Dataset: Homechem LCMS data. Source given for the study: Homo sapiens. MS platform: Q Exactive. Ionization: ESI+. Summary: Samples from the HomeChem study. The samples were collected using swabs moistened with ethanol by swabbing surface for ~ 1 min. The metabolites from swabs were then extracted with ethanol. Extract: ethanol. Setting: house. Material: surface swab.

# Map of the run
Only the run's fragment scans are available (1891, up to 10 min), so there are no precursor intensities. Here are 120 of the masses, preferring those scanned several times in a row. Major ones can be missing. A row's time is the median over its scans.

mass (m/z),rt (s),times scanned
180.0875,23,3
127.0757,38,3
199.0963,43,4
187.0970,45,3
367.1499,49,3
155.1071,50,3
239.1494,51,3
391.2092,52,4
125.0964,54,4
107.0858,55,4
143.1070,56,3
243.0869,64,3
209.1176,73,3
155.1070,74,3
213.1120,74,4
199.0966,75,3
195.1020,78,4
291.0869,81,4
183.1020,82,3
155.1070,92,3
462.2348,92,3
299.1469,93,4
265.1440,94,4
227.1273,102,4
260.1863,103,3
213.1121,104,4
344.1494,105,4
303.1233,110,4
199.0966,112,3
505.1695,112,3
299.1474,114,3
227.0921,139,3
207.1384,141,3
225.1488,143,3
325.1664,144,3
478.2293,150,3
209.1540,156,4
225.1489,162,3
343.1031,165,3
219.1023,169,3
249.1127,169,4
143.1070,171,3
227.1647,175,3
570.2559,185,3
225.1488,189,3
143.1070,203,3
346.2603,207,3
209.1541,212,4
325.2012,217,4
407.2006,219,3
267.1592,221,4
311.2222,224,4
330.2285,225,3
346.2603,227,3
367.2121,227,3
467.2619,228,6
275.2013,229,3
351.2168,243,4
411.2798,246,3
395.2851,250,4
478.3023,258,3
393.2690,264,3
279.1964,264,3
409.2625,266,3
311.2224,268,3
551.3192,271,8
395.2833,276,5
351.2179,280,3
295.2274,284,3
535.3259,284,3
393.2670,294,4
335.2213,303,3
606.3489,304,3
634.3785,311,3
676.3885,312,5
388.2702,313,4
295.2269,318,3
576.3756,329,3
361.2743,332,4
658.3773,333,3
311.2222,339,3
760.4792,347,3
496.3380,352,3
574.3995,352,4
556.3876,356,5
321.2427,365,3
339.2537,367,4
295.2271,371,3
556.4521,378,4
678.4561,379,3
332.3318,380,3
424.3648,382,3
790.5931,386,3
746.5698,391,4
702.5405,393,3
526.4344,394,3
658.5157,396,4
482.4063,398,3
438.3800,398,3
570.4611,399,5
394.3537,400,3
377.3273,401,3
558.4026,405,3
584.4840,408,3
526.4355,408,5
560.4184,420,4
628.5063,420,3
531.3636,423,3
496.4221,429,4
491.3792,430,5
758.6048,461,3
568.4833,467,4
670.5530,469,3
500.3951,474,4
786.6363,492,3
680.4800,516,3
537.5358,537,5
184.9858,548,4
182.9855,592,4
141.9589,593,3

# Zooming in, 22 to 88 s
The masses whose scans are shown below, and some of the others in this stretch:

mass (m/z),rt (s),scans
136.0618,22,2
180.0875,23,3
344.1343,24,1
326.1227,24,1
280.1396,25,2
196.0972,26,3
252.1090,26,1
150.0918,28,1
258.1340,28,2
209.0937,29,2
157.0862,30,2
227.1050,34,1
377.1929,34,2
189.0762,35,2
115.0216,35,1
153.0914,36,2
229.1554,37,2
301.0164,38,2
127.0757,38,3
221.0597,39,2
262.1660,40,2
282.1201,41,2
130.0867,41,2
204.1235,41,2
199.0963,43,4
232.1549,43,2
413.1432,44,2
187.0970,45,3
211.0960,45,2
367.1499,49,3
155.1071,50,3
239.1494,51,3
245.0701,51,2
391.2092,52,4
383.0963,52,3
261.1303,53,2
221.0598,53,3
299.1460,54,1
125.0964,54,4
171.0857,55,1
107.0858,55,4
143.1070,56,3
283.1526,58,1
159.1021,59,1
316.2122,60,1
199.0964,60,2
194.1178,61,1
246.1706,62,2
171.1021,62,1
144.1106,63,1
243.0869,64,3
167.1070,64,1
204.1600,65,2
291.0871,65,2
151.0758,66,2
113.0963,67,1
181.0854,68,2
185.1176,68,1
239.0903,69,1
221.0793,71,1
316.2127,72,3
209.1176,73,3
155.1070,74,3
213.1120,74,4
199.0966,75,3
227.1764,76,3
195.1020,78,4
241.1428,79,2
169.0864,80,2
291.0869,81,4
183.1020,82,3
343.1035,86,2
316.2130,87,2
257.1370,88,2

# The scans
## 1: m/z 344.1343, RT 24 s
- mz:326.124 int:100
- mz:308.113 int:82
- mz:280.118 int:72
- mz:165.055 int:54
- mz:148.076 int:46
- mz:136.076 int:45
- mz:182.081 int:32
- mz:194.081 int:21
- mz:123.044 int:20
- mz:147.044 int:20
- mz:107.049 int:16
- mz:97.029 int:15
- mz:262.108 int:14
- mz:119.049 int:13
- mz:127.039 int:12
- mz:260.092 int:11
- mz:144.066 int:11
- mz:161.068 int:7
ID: Ion C15H22NO8+, likely [M+H]+ of C15H21NO8; structure open. (p = 0.98). Class: Carboxylic acids and derivatives.
Ranked candidates for C15H21NO8 [M+H]+: N-(1-deoxy-fructopyranos-1-yl)-tyrosine betaine, O=C(O)C(Cc1ccc(O)cc1)NCC1(O)OCC(O)C(O)C1O 18% | N-Fructosyl tyrosine, O=C(O)C(Cc1ccc(O)cc1)NCC1(O)OC(CO)C(O)C1O 17% | O=C(O)C(Cc1ccc(O)cc1)NCC(=O)C(O)C(O)C(O)CO 3% | other 62%
Peak assignments: 326.124 = C15H20NO7+ | 308.113 = C15H18NO6+ | 280.118 = C14H18NO5+ | 262.108 = C14H16NO4+ | 260.092 = C14H14NO4+ | 194.081 = C10H12NO3+ | 182.081 = C9H12NO3+ | 165.055 = C9H9O3+ | 148.076 = C9H10NO+ | 147.044 = C9H7O2+ | 144.066 = C6H10NO3+ | 136.076 = C8H10NO+ | 127.039 = C6H7O3+ | 123.044 = C7H7O2+ | 119.049 = C8H7O+ | 107.049 = C7H7O+ | 97.029 = C5H5O2+

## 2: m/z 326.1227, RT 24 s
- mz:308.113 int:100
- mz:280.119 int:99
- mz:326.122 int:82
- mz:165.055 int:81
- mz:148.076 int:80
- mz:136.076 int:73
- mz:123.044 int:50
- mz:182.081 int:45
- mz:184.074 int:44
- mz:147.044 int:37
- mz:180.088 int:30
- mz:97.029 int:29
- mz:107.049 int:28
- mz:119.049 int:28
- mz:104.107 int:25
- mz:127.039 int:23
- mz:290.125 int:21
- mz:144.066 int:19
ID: Appears at about the same time as scan 1, and the two masses fit one molecule, C15H21NO8, as [M+H]+ there and [M+H-H2O]+ here. Going by this scan only: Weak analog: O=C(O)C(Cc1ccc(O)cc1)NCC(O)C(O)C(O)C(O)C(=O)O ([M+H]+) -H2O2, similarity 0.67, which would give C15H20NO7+. Ranked ion formulas (unconfirmed): C15H20NO7+ 0.89. Top candidate: [M+H]+ of C15H19NO7. Under C15H20NO7+: assigned product ions: 308.113 C15H18NO6+, 280.119 C14H18NO5+, 182.081 C9H12NO3+, 165.055 C9H9O3+, 148.076 C9H10NO+, 147.044 C9H7O2+, 144.066 C6H10NO3+, 136.076 C8H10NO+, 127.039 C6H7O3+, 123.044 C7H7O2+, 119.049 C8H7O+, 107.049 C7H7O+, 104.107 C5H14NO+, 97.029 C5H5O2+. Losses from the precursor: H2O to 308.113.

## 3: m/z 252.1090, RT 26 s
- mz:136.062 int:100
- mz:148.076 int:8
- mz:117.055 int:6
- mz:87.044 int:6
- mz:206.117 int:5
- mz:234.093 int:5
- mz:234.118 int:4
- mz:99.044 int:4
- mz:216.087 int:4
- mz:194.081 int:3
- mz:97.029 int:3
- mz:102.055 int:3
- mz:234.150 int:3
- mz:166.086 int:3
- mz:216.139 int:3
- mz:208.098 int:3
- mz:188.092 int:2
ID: Ion C10H14N5O3+, likely [M+H]+ of C10H13N5O3; structure open. This scan alone may not settle the call. (p = 0.75).
Ranked candidates for C10H13N5O3 [M+H]+: Deoxyadenosine, Nc1ncnc2c1ncn2C1CC(O)C(CO)O1 40% | 5'-deoxyadenosine, CC1OC(n2cnc3c(N)ncnc32)C(O)C1O 4% | other 56%
Peak assignments: 136.062 = C5H6N5+ | 117.055 = C5H9O3+ | 87.044 = C4H7O2+

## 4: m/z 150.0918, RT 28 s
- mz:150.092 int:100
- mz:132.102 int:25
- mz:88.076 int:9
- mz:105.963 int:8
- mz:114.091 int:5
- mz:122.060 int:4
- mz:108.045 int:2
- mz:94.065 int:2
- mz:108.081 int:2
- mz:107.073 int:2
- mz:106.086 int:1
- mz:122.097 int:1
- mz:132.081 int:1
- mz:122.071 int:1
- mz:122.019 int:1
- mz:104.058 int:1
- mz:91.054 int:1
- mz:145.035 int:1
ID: Ion formula C9H12NO+; adduct and structure open.

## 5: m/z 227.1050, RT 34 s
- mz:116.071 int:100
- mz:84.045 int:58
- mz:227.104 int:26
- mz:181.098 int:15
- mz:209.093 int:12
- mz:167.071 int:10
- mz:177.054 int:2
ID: Ion formula C13H16NaO2+; adduct and structure open. Another ion of the same compound would help confirm this. Some main peaks are unassigned, so the spectrum may be mixed.

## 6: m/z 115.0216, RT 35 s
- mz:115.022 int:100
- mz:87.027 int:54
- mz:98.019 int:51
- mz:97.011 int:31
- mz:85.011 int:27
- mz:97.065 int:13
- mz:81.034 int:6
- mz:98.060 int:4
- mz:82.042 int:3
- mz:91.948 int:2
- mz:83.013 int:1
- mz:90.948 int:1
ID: Ion C5H7OS+, likely [M+H]+ of C5H6OS; structure open. (p = 0.75).
Peak assignments: 115.022 = precursor | 97.011 = C5H5S+ | 87.027 = C4H7S+ | 85.011 = C4H5S+ | 81.034 = C5H5O+

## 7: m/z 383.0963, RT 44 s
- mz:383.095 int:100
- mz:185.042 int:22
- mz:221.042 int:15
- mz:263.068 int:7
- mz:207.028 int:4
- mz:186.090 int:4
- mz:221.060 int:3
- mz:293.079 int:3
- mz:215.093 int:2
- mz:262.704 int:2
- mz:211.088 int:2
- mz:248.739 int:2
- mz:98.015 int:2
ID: Ion C15H20NaO10+, likely [M+Na]+ of C15H20O10; structure open. (p = 0.95).
Ranked candidates for C15H20O10 [M+Na]+: Glucosyringic acid, COc1cc(C(=O)O)cc(OC)c1OC1OC(CO)C(O)C(O)C1O 14% | Benzoic acid + 1O, 2MeO, O-Hex, COc1cc(C(=O)OC2OC(CO)C(O)C(O)C2O)cc(OC)c1O 11% | COc1cc(C(=O)OC2OC(CO)C(O)C(O)C2O)cc(O)c1OC 6% | other 69%
Peak assignments: 383.095 = precursor | 221.042 = C9H10NaO5+ | 207.028 = C10H7O5+ | 185.042 = C6H10NaO5+

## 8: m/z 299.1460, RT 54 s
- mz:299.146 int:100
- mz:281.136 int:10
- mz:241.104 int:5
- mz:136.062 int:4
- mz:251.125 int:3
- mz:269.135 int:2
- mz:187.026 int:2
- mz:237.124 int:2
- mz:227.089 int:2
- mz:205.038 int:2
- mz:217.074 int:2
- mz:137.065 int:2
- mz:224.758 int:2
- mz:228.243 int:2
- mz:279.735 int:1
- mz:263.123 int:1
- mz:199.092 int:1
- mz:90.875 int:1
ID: Ion formula C13H24NaO6+; adduct and structure open. This scan alone may not settle the call.

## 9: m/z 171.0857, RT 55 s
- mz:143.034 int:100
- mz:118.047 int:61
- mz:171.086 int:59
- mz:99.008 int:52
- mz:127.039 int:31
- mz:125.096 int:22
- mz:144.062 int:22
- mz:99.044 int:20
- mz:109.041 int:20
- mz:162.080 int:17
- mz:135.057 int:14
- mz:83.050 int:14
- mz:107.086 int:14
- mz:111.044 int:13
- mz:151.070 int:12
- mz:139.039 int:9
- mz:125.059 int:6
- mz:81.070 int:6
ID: Low-mass fragments fit 107.086 C8H11+, 83.050 C5H7O+, 81.070 C6H9+.

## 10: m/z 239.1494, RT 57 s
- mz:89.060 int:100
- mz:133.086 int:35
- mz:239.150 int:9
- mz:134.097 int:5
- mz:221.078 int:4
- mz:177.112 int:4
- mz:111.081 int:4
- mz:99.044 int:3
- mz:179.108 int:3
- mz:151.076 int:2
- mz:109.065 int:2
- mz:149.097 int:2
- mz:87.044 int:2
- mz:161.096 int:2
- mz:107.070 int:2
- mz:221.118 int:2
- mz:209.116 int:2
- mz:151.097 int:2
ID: Likely pentaethylene glycol, OCCOCCOCCOCCOCCO (C10H22O6, [M+H]+). (p = 0.86).
Ranked candidates for C10H22O6 [M+H]+: pentaethylene glycol, OCCOCCOCCOCCOCCO 86% | other 14%
Peak assignments: 239.150 = precursor | 89.060 = C4H9O2+ (piece *CCOCCO)

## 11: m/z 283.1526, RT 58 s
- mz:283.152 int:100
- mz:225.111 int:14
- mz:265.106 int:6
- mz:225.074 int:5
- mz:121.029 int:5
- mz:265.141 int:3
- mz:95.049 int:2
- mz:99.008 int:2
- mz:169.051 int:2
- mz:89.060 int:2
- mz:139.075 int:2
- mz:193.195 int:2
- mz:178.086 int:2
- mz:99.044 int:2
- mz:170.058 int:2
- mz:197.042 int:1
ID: Best ion formula, uncertain: C13H24NaO5+. (p = 0.83).
Peak assignments: 283.152 = precursor | 265.141 = C13H22NaO4+ | 225.111 = C10H18NaO4+ | 225.074 = C9H14NaO5+ | 197.042 = C7H10NaO5+ | 139.075 = C8H11O2+ | 121.029 = C7H5O2+ | 99.044 = C5H7O2+ | 99.008 = C4H3O3+ | 95.049 = C6H7O+ | 89.060 = C4H9O2+

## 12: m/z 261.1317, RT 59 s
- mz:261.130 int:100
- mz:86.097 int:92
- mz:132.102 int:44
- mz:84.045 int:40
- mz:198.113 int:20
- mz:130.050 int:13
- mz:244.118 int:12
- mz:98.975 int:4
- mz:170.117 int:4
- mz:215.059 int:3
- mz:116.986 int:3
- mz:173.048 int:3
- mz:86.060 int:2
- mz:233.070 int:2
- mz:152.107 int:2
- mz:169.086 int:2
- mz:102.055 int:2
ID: Appears at about the same time as scan 10, and the two masses fit one molecule, C10H22O6, as [M+H]+ there and [M+Na]+ here. Without that clue: Low-mass fragments fit 132.102 C6H14NO2+, 86.097 C5H12N+, 84.045 C4H6NO+. Often a marker: 86.097 (leucine or isoleucine immonium), 84.045 (glutamate or glutamine fragment); isomers are possible.

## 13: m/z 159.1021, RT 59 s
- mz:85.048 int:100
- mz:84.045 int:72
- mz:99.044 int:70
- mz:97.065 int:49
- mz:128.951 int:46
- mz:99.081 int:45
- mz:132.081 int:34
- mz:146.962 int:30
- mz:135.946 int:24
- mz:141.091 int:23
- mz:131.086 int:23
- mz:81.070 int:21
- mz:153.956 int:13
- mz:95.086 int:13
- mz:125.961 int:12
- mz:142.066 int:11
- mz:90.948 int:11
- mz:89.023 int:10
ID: Losses from the precursor: H2O to 141.091, C2H4O2 to 99.081, CH2O2 + H2O to 95.086. Low-mass fragments fit 141.091 C8H13O2+, 99.081 C6H11O+, 99.044 C5H7O2+, 97.065 C6H9O+, 95.086 C7H11+, 89.023 C3H5O3+, 84.045 C4H6NO+, 81.070 C6H9+. Often a marker: 84.045 (glutamate or glutamine fragment); isomers are possible.

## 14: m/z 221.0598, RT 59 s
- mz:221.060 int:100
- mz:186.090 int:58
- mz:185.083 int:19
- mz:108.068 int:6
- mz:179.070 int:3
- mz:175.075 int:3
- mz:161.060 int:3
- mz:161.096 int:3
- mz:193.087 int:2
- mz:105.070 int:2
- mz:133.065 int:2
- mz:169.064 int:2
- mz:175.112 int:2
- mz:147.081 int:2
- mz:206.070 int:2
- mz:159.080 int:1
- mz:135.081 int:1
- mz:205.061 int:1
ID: Ion C10H10ClN4+, likely [M+H]+ of C10H9ClN4; structure open. This scan alone may not settle the call. (p = 0.88).
Ranked candidates for C10H9ClN4 [M+H]+: 4-N-(6-chloropyridazin-3-yl)benzene-1,4-diamine, Nc1ccc(Nc2ccc(Cl)nn2)cc1 26% | 4-N-(5-chloropyrimidin-2-yl)benzene-1,4-diamine, Nc1ccc(Nc2ncc(Cl)cn2)cc1 4% | Nc1ccc(Nc2nccc(Cl)n2)cc1 (in silico) 3% | other 67%
Peak assignments: 221.060 = precursor | 186.090 = C10H10N4+• | 185.083 = C10H9N4+ | 108.068 = C6H8N2+•

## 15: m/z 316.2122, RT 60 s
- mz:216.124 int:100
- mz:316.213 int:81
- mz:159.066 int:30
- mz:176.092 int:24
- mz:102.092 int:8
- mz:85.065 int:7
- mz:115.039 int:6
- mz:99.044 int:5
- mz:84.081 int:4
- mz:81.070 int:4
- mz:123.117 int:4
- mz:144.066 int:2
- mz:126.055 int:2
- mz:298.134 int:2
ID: Tentatively COC(=O)CCC(=O)OCCN1C(C)(C)CC(O)CC1(C)C (C16H29NO5, [M+H]+). (p = 0.66).
Ranked candidates for C16H29NO5 [M+H]+: COC(=O)CCC(=O)OCCN1C(C)(C)CC(O)CC1(C)C 66% | C=C(CC(=O)OC)OOCCN1C(C)(C)CC(O)CC1(C)C 6% | COC(=O)CCC(=O)OCCN1C(C)(C)CCC(O)C1(C)C 3% | other 25%
Peak assignments: 316.213 = precursor | 216.124 = C10H18NO4+ | 176.092 = C7H14NO4+ | 159.066 = C7H11O4+ | 115.039 = C5H7O3+ | 102.092 = C5H12NO+ | 99.044 = C5H7O2+ | 85.065 = C5H9O+ | 84.081 = C5H10N+

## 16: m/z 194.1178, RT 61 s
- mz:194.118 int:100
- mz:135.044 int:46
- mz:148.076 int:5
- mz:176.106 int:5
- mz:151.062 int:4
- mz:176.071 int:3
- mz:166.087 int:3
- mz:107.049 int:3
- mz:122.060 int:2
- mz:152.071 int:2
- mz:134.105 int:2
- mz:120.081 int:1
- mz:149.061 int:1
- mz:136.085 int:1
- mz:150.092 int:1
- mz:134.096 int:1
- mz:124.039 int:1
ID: Ion C11H16NO2+, likely [M+H]+ of C11H15NO2; structure open. (p = 0.84).
Ranked candidates for C11H15NO2 [M+H]+: 2-phenyl-2-(propylamino)acetic acid, CCCNC(C(=O)O)c1ccccc1 14% | 2-phenyl-2-(trimethylazaniumyl)acetate, C[N+](C)(C)C(C(=O)[O-])c1ccccc1 7% | other 79%
Peak assignments: 194.118 = precursor | 176.106 = C11H14NO+ | 166.087 = C9H12NO2+ | 152.071 = C8H10NO2+ | 148.076 = C9H10NO+ | 135.044 = C8H7O2+ | 122.060 = C7H8NO+ | 107.049 = C7H7O+

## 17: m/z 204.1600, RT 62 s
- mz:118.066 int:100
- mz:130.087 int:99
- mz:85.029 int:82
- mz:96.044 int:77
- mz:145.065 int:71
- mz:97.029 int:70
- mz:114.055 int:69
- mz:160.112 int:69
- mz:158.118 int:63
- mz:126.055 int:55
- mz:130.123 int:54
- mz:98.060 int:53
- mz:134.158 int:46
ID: Ion formula C10H22NO3+; adduct and structure open. (p = 0.96).
Peak assignments: 158.118 = C8H16NO2+ | 130.123 = C7H16NO+ | 130.087 = C6H12NO2+ | 98.060 = C5H8NO+ | 97.029 = C5H5O2+ | 96.044 = C5H6NO+ | 85.029 = C4H5O2+

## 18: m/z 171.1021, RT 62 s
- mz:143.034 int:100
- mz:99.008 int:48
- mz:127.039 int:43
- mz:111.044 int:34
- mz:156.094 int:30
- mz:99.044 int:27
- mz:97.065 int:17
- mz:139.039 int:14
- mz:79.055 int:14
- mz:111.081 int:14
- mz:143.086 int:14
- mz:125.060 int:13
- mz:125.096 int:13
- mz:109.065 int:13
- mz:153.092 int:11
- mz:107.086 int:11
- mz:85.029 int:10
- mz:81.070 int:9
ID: Ion C9H15O3+, likely [M+H]+ of C9H14O3; structure open. (p = 0.82).
Ranked candidates for C9H14O3 [M+H]+: 4-hydroxybut-2-enyl 2-methylbut-2-enoate, CC=C(C)C(=O)OCC=CCO 16% | 4-hydroxybut-2-enyl 3-methylbut-2-enoate, CC(C)=CC(=O)OCC=CCO 7% | 2-(Diethoxymethyl)furan, CCOC(OCC)c1ccco1 4% | other 73%
Peak assignments: 153.092 = C9H13O2+ | 127.039 = C6H7O3+ | 125.060 = C7H9O2+ | 111.081 = C7H11O+ | 111.044 = C6H7O2+ | 109.065 = C7H9O+ | 107.086 = C8H11+ | 99.044 = C5H7O2+ | 99.008 = C4H3O3+ | 97.065 = C6H9O+ | 85.029 = C4H5O2+ | 81.070 = C6H9+ | 79.055 = C6H7+

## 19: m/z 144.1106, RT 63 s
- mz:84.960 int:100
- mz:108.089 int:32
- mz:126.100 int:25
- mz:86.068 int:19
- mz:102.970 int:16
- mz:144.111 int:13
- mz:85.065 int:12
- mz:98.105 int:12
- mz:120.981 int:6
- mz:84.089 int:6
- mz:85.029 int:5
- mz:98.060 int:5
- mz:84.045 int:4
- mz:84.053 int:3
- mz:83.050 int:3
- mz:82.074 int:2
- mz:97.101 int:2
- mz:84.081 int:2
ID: Best ion formula, uncertain: C8H15O2+. The selected precursor is its M+1 isotope peak.

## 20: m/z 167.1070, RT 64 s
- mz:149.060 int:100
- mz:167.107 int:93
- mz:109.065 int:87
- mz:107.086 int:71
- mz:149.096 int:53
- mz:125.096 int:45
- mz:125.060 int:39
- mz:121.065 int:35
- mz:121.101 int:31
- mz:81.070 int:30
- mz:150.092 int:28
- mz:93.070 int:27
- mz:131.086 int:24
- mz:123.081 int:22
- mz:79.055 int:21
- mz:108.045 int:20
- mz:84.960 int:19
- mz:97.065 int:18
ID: Ion formula C10H15O2+; adduct and structure open. (p = 1.00).
Peak assignments: 167.107 = precursor | 149.096 = C10H13O+ | 131.086 = C10H11+ | 125.060 = C7H9O2+ | 121.065 = C8H9O+ | 109.065 = C7H9O+ | 107.086 = C8H11+ | 97.065 = C6H9O+ | 93.070 = C7H9+ | 81.070 = C6H9+ | 79.055 = C6H7+

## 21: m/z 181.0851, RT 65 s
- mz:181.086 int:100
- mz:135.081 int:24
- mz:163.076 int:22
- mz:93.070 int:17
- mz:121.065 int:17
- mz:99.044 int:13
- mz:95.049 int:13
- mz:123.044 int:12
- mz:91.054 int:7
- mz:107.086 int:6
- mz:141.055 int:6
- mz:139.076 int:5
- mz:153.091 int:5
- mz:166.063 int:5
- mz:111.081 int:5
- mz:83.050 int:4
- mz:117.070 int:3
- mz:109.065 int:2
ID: Low-mass fragments fit 141.055 C7H9O3+, 123.044 C7H7O2+, 121.065 C8H9O+, 117.070 C9H9+, 111.081 C7H11O+, 109.065 C7H9O+, 107.086 C8H11+, 99.044 C5H7O2+, 95.049 C6H7O+, 93.070 C7H9+, 91.054 C7H7+, 83.050 C5H7O+. Often a marker: 91.054 (benzyl or tropylium); isomers are possible.

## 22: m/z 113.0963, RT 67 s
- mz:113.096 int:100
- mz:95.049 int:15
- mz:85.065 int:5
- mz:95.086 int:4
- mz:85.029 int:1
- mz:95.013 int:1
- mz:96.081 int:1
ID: Ion C7H13O+, likely [M+H]+ of C7H12O; structure open.

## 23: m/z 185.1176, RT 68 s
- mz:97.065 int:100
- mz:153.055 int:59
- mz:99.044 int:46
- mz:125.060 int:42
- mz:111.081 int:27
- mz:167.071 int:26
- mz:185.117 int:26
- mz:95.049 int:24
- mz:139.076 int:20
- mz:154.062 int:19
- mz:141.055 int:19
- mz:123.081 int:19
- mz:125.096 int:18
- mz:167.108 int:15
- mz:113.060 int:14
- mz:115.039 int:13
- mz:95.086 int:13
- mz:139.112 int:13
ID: Ion C10H17O3+, likely [M+H]+ of C10H16O3; structure open. (p = 0.86).
Peak assignments: 185.117 = precursor | 167.108 = C10H15O2+ | 141.055 = C7H9O3+ | 139.112 = C9H15O+ | 139.076 = C8H11O2+ | 125.060 = C7H9O2+ | 115.039 = C5H7O3+ | 113.060 = C6H9O2+ | 111.081 = C7H11O+ | 99.044 = C5H7O2+ | 97.065 = C6H9O+ | 95.086 = C7H11+ | 95.049 = C6H7O+

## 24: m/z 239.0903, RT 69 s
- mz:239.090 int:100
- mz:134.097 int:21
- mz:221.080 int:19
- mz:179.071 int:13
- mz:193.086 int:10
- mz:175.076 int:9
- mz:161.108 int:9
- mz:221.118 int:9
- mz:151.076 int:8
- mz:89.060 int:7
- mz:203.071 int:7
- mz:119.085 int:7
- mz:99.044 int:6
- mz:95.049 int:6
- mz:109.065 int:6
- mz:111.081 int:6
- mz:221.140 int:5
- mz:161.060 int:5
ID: Ion C10H16NaO5+, likely [M+Na]+ of C10H16O5; structure open. This scan alone may not settle the call. (p = 0.83).
Peak assignments: 239.090 = precursor | 221.080 = C10H14NaO4+ | 179.071 = C10H11O3+ | 161.060 = C10H9O2+ | 151.076 = C9H11O2+ | 119.085 = C9H11+ | 111.081 = C7H11O+ | 109.065 = C7H9O+ | 99.044 = C5H7O2+ | 95.049 = C6H7O+ | 89.060 = C4H9O2+

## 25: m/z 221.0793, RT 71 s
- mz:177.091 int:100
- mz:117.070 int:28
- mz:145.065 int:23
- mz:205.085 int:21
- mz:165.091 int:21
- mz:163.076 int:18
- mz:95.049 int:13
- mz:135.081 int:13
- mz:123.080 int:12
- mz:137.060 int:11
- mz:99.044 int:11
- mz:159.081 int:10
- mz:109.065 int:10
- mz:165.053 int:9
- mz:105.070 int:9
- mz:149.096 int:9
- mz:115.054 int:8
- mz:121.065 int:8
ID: Ion C10H14NaO4+, likely [M+Na]+ of C10H14O4; structure open. Another ion of the same compound would help confirm this. (p = 0.84).
Peak assignments: 165.053 = C7H10NaO3+ | 163.076 = C10H11O2+ | 145.065 = C10H9O+ | 137.060 = C8H9O2+ | 121.065 = C8H9O+ | 117.070 = C9H9+ | 115.054 = C9H7+ | 109.065 = C7H9O+ | 105.070 = C8H9+ | 99.044 = C5H7O2+ | 95.049 = C6H7O+

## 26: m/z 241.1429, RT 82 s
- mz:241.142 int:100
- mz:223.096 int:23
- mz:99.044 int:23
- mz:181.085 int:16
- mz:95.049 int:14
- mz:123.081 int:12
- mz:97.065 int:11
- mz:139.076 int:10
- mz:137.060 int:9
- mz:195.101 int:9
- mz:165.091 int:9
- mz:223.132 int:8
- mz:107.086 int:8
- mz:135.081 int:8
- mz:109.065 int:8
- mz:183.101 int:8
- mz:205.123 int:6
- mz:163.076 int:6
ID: Losses from the precursor: H2O to 223.132, C2H6O to 195.101. Low-mass fragments fit 109.065 C7H9O+, 107.086 C8H11+, 99.044 C5H7O2+, 97.065 C6H9O+, 95.049 C6H7O+.

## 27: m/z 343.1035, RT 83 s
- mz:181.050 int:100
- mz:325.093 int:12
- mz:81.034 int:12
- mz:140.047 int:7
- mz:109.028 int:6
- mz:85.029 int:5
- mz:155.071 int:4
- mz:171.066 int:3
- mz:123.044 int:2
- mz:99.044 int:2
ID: Tentatively COc1cc(C(=O)OCC2OC(O)C(O)C(O)C2O)cc(OC)c1O or a related isomer (C15H20O10, [M+H-H2O]+). (p = 0.59).
Peak assignments: 325.093 = C15H17O8+ | 181.050 = C9H9O4+ | 155.071 = C8H11O3+ | 109.028 = C6H5O2+ | 85.029 = C4H5O2+ | 81.034 = C5H5O+

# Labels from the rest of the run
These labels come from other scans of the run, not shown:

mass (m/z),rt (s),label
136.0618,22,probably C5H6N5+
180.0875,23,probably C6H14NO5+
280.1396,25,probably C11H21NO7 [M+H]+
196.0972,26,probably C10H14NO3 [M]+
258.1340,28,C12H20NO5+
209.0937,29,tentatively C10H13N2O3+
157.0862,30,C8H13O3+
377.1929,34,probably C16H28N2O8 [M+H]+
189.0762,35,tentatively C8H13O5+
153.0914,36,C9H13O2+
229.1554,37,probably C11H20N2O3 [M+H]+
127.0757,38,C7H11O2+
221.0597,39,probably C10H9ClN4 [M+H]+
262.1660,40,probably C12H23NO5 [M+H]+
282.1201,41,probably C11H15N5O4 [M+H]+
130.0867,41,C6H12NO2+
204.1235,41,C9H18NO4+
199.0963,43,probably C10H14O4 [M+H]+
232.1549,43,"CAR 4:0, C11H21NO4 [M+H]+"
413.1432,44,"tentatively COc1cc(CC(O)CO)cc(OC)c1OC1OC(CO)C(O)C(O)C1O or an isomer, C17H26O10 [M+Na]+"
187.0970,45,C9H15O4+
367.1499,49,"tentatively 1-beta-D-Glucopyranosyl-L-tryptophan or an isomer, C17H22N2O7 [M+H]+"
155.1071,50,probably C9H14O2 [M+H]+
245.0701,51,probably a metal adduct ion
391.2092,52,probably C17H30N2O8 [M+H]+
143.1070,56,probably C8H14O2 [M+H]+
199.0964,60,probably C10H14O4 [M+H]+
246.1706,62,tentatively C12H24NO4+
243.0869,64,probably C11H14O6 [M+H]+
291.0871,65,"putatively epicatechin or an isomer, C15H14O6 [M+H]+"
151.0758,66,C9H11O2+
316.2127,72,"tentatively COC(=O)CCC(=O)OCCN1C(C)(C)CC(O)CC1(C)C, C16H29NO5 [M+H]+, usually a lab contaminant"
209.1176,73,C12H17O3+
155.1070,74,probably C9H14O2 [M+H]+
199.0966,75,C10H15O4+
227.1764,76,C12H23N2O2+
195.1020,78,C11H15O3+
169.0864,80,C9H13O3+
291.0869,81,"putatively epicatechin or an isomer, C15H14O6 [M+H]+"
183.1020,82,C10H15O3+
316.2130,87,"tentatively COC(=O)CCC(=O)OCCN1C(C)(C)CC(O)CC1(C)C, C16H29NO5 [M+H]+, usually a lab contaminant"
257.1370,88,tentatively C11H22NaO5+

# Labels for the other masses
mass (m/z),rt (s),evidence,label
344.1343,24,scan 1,probably C15H21NO8 [M+H]+
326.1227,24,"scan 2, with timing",probably [M+H-H2O]+ of the molecule that gives 344.1343 (C15H21NO8)
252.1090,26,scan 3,probably C10H13N5O3 [M+H]+
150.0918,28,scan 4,probably C9H12NO+
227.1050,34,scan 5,probably C13H16NaO2+ (the spectrum may be mixed)
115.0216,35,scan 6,probably C5H6OS [M+H]+
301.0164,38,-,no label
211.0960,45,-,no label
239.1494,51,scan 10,"likely pentaethylene glycol, C10H22O6 [M+H]+, usually a lab contaminant"
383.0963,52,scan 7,probably C15H20O10 [M+Na]+
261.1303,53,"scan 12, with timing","probably [M+Na]+ of the molecule that gives 239.1494 (likely pentaethylene glycol), usually a lab contaminant"
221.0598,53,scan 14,probably C10H9ClN4 [M+H]+
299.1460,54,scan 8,probably C13H24NaO6+
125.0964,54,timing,probably [M+H-H2O]+ of the molecule that gives 143.1070 (C8H14O2)
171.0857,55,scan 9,no label
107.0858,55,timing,probably [M+H-2H2O]+ of the molecule that gives 143.1070 (C8H14O2)
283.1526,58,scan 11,tentatively C13H24NaO5+
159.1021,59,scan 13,no label
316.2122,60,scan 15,"tentatively COC(=O)CCC(=O)OCCN1C(C)(C)CC(O)CC1(C)C, C16H29NO5 [M+H]+, usually a lab contaminant"
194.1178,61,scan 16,probably C11H15NO2 [M+H]+
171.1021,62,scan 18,probably C9H14O3 [M+H]+
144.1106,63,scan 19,perhaps an isotope peak of C8H15O2+
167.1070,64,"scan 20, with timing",probably [M+H-H2O]+ of the molecule that gives 185.1176 (C10H16O3)
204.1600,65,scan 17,C10H22NO3+
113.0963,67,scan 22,probably C7H12O [M+H]+
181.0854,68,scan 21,no label
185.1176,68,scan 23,probably C10H16O3 [M+H]+
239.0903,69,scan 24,probably C10H16O5 [M+Na]+
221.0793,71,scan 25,probably C10H14O4 [M+Na]+
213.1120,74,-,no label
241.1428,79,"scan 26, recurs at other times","no label (perhaps background, or a peak's tail)"
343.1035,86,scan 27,"tentatively COc1cc(C(=O)OCC2OC(O)C(O)C(O)C2O)cc(OC)c1O or an isomer, C15H20O10 [M+H-H2O]+"

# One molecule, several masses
- At 24 s, 2 masses probably come from one molecule, C15H21NO8: 344.1343 [M+H]+ and 326.1227 [M+H-H2O]+.
- At 51 s, 2 masses probably come from one molecule, likely pentaethylene glycol (C10H22O6), usually a lab contaminant: 239.1494 [M+H]+ and 261.1303 [M+Na]+.
- At 56 s, 3 masses probably come from one molecule, C8H14O2: 143.1070 [M+H]+, 125.0964 [M+H-H2O]+ and 107.0858 [M+H-2H2O]+.
- At 68 s, 2 masses probably come from one molecule, C10H16O3: 185.1176 [M+H]+ and 167.1070 [M+H-H2O]+.